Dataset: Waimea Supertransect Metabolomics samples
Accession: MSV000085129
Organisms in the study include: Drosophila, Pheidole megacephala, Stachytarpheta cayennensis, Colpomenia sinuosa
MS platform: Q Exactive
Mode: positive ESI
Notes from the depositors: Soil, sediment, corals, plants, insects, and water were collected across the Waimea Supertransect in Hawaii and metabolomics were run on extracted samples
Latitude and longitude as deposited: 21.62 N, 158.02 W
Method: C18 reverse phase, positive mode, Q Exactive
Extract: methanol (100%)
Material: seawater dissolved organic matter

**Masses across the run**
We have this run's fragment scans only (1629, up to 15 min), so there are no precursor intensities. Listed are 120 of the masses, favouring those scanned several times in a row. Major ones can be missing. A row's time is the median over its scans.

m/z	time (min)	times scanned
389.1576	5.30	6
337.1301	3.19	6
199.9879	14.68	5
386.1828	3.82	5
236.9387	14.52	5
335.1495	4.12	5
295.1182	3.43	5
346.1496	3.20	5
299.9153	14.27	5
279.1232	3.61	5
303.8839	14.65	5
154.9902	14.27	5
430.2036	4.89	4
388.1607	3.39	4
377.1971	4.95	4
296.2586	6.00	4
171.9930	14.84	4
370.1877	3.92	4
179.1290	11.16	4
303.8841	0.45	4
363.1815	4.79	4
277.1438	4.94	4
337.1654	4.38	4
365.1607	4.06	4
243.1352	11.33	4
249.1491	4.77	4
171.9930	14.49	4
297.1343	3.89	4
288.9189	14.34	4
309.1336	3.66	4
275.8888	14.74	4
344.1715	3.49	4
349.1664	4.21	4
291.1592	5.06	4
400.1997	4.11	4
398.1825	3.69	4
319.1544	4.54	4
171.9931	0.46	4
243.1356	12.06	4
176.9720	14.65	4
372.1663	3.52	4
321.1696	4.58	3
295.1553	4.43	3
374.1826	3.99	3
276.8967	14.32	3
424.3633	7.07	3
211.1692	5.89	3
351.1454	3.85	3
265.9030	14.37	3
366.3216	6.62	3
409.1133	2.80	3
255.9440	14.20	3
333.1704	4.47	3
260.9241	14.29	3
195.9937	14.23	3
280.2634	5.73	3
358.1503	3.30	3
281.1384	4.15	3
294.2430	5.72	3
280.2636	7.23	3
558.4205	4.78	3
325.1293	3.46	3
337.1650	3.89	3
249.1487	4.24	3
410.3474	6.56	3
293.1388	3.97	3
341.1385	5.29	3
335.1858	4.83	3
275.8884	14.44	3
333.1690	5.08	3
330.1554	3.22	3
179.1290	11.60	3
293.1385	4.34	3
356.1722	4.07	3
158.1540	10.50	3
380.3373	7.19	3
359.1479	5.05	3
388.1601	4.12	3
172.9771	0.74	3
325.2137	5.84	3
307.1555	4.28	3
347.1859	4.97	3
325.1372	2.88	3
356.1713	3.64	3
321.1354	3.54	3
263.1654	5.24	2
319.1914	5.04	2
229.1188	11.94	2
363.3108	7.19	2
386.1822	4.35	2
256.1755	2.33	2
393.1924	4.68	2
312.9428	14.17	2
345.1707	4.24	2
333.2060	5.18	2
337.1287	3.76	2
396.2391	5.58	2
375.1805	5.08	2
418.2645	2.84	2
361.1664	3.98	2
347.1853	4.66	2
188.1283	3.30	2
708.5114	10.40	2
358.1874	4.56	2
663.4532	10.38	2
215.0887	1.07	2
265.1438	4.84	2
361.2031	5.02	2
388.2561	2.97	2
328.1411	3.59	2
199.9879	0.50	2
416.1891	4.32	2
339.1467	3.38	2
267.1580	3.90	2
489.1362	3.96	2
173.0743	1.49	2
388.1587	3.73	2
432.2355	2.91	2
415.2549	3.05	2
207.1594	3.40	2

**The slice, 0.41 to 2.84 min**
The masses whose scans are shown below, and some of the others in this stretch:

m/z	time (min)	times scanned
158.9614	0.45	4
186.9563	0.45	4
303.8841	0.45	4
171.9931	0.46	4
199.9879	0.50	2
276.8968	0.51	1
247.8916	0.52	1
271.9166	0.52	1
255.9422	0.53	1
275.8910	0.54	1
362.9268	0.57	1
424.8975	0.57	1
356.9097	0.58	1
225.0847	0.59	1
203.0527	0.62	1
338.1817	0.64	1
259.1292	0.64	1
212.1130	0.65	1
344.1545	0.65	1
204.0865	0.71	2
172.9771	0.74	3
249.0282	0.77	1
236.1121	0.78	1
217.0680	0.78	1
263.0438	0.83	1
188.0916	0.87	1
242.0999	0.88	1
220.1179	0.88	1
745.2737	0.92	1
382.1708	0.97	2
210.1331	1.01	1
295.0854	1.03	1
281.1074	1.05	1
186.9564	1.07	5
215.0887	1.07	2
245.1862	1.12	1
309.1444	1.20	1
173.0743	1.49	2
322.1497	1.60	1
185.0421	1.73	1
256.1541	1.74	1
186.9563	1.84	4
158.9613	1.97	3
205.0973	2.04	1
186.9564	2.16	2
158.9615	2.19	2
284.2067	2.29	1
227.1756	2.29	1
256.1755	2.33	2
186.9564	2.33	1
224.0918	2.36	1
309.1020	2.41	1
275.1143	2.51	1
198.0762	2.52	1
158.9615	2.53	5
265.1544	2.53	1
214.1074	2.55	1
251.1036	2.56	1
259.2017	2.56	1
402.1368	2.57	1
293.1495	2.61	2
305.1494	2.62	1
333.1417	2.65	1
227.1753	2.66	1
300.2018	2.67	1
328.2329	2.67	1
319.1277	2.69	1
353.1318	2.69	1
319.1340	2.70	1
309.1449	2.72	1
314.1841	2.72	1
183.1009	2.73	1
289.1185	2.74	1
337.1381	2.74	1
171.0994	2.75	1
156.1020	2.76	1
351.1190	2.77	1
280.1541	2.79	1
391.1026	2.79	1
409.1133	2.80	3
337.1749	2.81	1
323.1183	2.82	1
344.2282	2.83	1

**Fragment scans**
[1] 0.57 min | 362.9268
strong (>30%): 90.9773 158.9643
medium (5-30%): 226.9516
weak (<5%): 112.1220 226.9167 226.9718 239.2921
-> Likely salt cluster ion.

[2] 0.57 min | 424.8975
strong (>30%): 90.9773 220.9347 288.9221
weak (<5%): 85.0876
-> Likely inorganic or metal-containing ion. This scan alone may not settle the call.

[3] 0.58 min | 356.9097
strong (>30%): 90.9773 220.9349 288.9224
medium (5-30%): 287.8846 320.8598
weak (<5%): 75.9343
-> Likely inorganic or metal-containing ion. This scan alone may not settle the call.

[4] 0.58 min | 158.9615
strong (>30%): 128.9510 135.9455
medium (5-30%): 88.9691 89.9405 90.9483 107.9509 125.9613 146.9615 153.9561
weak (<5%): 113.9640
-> Likely salt cluster ion.

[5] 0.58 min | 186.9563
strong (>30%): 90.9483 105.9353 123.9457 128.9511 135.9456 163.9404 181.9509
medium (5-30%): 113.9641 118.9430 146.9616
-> Likely inorganic or metal-containing ion.

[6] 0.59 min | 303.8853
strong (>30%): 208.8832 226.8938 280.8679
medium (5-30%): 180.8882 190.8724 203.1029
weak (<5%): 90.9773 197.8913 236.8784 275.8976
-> Likely inorganic or metal-containing ion.

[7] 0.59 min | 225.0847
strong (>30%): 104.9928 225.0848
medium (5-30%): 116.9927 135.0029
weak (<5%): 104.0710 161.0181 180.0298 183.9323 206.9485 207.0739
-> Formula candidates: C8H14N2NaO4+, score 0.11.

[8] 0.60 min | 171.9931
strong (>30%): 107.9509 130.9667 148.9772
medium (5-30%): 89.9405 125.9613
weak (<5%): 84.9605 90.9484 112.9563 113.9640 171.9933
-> Likely inorganic or metal-containing ion.

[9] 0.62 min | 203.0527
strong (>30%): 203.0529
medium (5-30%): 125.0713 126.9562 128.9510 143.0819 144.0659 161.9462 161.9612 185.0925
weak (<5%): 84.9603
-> Best ion formula, uncertain: C6H12NaO6+. This scan alone may not settle the call.

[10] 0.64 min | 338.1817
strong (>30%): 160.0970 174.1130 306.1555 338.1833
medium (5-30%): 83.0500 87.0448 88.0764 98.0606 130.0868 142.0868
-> Ion C14H28NO8+, likely [M+H]+ of C14H27NO8; structure open.
Annotated peaks:
83.0500 C5H7O+
87.0448 C4H7O2+
88.0764 C4H10NO+
98.0606 C5H8NO+
130.0868 C6H12NO2+
142.0868 C7H12NO2+ loss of C7H16O6
160.0970 C7H14NO3+ loss of C7H14O5
174.1130 C8H16NO3+ loss of C6H12O5
306.1555 C13H24NO7+ loss of CH4O
338.1833 precursor

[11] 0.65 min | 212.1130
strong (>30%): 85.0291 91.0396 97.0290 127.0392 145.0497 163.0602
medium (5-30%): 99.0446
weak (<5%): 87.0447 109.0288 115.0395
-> Tentatively Methyl beta-galactoside, COC1OC(CO)C(O)C(O)C1O or a related isomer (C7H14O6, [M+NH4]+).
Annotated peaks:
85.0291 C4H5O2+
91.0396 C3H7O3+ loss of C4H11NO3
97.0290 C5H5O2+
99.0446 C5H7O2+
109.0288 C6H5O2+
127.0392 C6H7O3+
145.0497 C6H9O4+
163.0602 C6H11O5+

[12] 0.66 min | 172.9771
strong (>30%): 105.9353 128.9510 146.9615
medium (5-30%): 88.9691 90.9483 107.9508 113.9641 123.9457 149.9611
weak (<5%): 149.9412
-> Likely inorganic or metal-containing ion.

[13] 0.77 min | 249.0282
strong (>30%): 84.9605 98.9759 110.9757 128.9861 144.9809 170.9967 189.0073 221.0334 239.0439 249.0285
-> Likely calcium adduct ion: CaC7H13O7+.

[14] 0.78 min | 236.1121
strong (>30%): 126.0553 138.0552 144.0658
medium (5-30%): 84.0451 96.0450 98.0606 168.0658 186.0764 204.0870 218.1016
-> Tentatively Methyl 2-acetamido-2-deoxy-glucopyranoside, COC1OC(CO)C(O)C(O)C1NC(C)=O or a related isomer (C9H17NO6, [M+H]+). This scan alone may not settle the call.
Annotated peaks:
84.0451 C4H6NO+ loss of C5H12O5
96.0450 C5H6NO+
98.0606 C5H8NO+ loss of C4H10O5
126.0553 C6H8NO2+
138.0552 C7H8NO2+
144.0658 C6H10NO3+ loss of C3H8O3
168.0658 C8H10NO3+
186.0764 C8H12NO4+
204.0870 C8H14NO5+ loss of CH4O

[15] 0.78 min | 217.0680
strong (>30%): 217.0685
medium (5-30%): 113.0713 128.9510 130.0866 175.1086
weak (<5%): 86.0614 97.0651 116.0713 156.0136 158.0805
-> Composition C7H14NaO6+; not identified further. This scan alone may not settle the call.

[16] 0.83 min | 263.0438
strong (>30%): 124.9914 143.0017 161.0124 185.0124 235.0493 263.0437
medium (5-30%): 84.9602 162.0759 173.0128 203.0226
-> Likely calcium adduct ion: CaC8H15O7+.

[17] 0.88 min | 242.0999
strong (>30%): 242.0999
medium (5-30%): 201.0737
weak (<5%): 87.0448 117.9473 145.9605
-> Best ion formula, uncertain: C9H17NNaO5+. This scan alone may not settle the call.
Annotated peaks:
87.0448 C4H7O2+ loss of C5H10NNaO3
201.0737 C7H14NaO5+ loss of C2H3N
242.0999 precursor

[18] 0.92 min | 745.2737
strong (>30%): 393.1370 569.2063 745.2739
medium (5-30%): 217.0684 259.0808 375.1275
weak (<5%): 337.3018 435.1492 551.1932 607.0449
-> Ion C28H50NaO21+, likely [M+Na]+ of C28H50O21; structure open. Class: Organooxygen compounds.
Annotated peaks:
217.0684 C7H14NaO6+
375.1275 C14H24NaO10+
569.2063 C21H38NaO16+ loss of C7H12O5
745.2739 precursor

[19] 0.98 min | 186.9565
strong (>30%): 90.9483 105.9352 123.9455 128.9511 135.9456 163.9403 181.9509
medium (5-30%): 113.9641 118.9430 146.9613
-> Likely inorganic or metal-containing ion.

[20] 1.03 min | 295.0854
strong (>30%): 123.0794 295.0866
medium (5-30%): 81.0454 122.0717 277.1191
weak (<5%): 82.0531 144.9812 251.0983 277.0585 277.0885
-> Best ion formula, uncertain: C12H15N4O3S+.
Annotated peaks:
81.0454 C4H5N2+
122.0717 C6H8N3+ loss of C6H7NO3S
123.0794 C6H9N3+•
295.0866 precursor
Possible structures for C12H14N4O3S [M+H]+ (probability):
Cc1ncc(Cn2c(C)c(CC(=O)O)sc2=O)c(N)n1 (in silico): 0.13
not listed: 0.87

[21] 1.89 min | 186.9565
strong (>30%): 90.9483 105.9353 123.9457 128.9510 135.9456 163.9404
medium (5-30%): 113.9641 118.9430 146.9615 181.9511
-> Likely inorganic or metal-containing ion.

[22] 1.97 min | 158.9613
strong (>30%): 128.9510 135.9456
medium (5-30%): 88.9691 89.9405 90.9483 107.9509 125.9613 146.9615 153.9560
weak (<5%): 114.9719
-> Likely salt cluster ion.

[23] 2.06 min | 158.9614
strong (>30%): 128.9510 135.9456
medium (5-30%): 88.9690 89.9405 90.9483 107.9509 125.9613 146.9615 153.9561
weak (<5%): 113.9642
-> Likely salt cluster ion.

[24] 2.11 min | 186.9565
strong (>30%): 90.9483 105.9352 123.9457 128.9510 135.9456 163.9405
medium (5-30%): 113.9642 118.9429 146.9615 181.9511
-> Likely inorganic or metal-containing ion.

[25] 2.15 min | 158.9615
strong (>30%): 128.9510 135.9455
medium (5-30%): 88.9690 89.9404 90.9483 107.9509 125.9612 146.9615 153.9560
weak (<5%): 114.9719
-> Likely salt cluster ion.

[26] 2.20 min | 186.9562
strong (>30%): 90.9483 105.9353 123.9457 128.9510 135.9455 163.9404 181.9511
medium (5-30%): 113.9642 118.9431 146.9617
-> Likely inorganic or metal-containing ion.

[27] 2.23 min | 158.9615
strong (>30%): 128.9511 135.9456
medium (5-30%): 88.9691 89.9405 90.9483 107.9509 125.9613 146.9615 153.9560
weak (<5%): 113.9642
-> Likely salt cluster ion.

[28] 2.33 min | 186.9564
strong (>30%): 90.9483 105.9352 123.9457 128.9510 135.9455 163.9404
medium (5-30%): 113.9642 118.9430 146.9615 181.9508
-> Likely inorganic or metal-containing ion.

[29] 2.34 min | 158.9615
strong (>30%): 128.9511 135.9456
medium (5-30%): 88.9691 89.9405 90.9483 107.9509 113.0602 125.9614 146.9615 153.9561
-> Likely salt cluster ion.

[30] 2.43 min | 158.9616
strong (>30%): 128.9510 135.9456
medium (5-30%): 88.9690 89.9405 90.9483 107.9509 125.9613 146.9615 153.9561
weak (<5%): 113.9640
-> Likely salt cluster ion.

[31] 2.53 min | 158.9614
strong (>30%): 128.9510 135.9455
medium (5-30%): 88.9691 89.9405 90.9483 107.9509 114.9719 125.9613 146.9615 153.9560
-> Likely salt cluster ion.

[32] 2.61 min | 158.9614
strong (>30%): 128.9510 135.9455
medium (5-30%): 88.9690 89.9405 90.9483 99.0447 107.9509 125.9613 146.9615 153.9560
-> Likely salt cluster ion.

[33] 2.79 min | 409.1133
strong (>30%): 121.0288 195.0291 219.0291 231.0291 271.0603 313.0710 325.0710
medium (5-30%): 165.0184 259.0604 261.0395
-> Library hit: 1,5-anhydro-1-[2,4,6-trihydroxy-3-(4-hydroxybenzoyl)phenyl]-d-glucitol; C19H20O10; [M+H]+; O=C(c1ccc(O)cc1)c1c(O)cc(O)c(C2OC(CO)C(O)C(O)C2O)c1O. (Organic oxygen compounds > Organooxygen compounds).
Annotated peaks:
121.0288 C7H5O2+ (*C(=O)c1ccc(O)cc1)
165.0184 C8H5O4+
195.0291 C9H7O5+
219.0291 C11H7O5+ loss of C8H14O5
231.0291 C12H7O5+ loss of C7H14O5
259.0604 C14H11O5+ loss of C5H10O5
261.0395 C13H9O6+ loss of C6H12O4
271.0603 C15H11O5+ loss of C4H10O5
313.0710 C17H13O6+
325.0710 C18H13O6+

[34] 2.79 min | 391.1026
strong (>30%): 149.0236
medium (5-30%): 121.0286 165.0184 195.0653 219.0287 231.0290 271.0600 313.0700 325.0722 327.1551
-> Elutes with scan 33, and together they fit one molecule, C19H20O10, as [M+H]+ there and [M+H-H2O]+ here. That would make the ion C19H19O9+.
Annotated peaks:
121.0286 C7H5O2+
149.0236 C8H5O3+
165.0184 C8H5O4+
195.0653 C10H11O4+ loss of C9H8O5
219.0287 C11H7O5+ loss of C8H12O4
231.0290 C12H7O5+ loss of C7H12O4
271.0600 C15H11O5+ loss of C4H8O4
325.0722 C18H13O6+
Possible structures (probability):
O=C(c1ccc(O)cc1)c1c(O)cc(O)c(C2OC(CO)C(O)C(O)C2O)c1O as [M+H-H2O]+: 0.14
O=C(c1ccc(O)cc1)c1c(O)cc(O)c2c1OC1(C2)OC(CO)C(O)C1O as [M+H]+: 0.04
not listed: 0.82

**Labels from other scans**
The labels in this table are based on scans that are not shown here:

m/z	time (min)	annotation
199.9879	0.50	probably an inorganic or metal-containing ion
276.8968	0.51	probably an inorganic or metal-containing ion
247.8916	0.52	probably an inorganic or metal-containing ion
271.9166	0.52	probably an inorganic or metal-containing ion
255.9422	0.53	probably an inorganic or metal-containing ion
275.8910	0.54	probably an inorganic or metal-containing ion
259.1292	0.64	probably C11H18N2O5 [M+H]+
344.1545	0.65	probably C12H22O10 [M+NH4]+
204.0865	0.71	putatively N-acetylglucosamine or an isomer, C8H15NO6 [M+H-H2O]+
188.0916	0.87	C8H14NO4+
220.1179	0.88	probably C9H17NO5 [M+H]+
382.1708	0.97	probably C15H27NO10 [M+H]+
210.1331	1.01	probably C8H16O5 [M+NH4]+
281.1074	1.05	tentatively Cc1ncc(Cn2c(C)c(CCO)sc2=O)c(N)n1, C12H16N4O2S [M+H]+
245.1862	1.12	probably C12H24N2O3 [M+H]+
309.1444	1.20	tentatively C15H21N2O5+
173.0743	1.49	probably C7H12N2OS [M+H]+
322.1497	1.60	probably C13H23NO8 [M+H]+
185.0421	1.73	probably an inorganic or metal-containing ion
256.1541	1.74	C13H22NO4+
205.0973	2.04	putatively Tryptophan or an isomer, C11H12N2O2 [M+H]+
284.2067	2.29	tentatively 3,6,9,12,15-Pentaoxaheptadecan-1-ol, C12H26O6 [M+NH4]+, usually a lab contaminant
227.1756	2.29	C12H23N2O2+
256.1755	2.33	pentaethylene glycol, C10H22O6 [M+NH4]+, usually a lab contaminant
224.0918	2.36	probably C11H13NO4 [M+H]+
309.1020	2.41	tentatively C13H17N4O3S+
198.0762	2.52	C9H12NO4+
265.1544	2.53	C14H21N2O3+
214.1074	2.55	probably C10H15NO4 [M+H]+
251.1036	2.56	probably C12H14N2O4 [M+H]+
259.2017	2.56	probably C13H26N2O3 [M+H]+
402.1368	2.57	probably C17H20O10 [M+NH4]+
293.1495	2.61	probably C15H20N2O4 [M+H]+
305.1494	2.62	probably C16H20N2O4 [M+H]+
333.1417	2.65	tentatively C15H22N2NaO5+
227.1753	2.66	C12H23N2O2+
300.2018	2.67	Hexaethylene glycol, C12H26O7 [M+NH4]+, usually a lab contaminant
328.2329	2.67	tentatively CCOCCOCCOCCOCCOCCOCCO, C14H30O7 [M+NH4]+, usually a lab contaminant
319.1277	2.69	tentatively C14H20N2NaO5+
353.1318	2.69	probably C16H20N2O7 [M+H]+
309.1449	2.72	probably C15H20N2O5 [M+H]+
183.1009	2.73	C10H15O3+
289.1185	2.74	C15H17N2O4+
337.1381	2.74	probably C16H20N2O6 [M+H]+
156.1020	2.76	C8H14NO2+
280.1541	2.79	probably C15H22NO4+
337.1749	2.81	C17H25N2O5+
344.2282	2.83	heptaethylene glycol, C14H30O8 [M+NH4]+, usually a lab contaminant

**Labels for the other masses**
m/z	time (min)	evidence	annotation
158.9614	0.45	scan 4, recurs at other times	probably a salt cluster ion (perhaps background, or a peak's tail)
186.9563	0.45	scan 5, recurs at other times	probably an inorganic or metal-containing ion (perhaps background, or a peak's tail)
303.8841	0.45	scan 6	probably an inorganic or metal-containing ion
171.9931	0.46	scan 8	probably an inorganic or metal-containing ion
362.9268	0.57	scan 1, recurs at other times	probably a salt cluster ion (perhaps background, or a peak's tail)
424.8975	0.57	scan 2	probably an inorganic or metal-containing ion
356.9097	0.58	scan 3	probably an inorganic or metal-containing ion
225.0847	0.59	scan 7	unassigned
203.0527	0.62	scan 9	tentatively C6H12NaO6+
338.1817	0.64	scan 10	probably C14H27NO8 [M+H]+
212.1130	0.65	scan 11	tentatively Methyl beta-galactoside or an isomer, C7H14O6 [M+NH4]+
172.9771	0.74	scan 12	probably an inorganic or metal-containing ion
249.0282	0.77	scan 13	probably a calcium adduct ion
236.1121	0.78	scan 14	tentatively Methyl 2-acetamido-2-deoxy-glucopyranoside or an isomer, C9H17NO6 [M+H]+
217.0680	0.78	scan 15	probably C7H14NaO6+
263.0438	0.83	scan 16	probably a calcium adduct ion
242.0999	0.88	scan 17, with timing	probably [M+Na]+ of the molecule that gives 220.1179 (C9H17NO5)
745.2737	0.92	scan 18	probably C28H50O21 [M+Na]+
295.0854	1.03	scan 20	tentatively C12H15N4O3S+
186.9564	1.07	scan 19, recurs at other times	probably an inorganic or metal-containing ion (perhaps background, or a peak's tail)
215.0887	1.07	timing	probably [M+Na]+ of the molecule that gives 210.1331 (C8H16O5)
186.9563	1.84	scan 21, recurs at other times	probably an inorganic or metal-containing ion (perhaps background, or a peak's tail)
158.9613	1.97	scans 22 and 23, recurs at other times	probably a salt cluster ion (perhaps background, or a peak's tail)
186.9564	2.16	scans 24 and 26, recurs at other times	probably an inorganic or metal-containing ion (perhaps background, or a peak's tail)
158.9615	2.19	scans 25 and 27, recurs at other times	probably a salt cluster ion (perhaps background, or a peak's tail)
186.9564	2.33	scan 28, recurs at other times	probably an inorganic or metal-containing ion (perhaps background, or a peak's tail)
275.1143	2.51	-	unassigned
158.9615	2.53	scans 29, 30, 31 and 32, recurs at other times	probably a salt cluster ion (perhaps background, or a peak's tail)
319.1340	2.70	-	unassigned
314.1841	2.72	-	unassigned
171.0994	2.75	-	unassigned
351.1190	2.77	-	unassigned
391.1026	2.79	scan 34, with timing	probably [M+H-H2O]+ of the molecule that gives 409.1133 (C19H20O10)
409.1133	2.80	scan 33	putatively 1,5-anhydro-1-[2,4,6-trihydroxy-3-(4-hydroxybenzoyl)phenyl]-d-glucitol, C19H20O10 [M+H]+
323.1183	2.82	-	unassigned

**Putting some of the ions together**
- At 0.88 min, 2 masses probably come from one molecule, C9H17NO5: 220.1179 [M+H]+ and 242.0999 [M+Na]+.
- At 1.01 min, 2 masses probably come from one molecule, C8H16O5: 210.1331 [M+NH4]+ and 215.0887 [M+Na]+.
- At 2.80 min, 2 masses probably come from one molecule, putatively 1,5-anhydro-1-[2,4,6-trihydroxy-3-(4-hydroxybenzoyl)phenyl]-d-glucitol (C19H20O10): 409.1133 [M+H]+ and 391.1026 [M+H-H2O]+.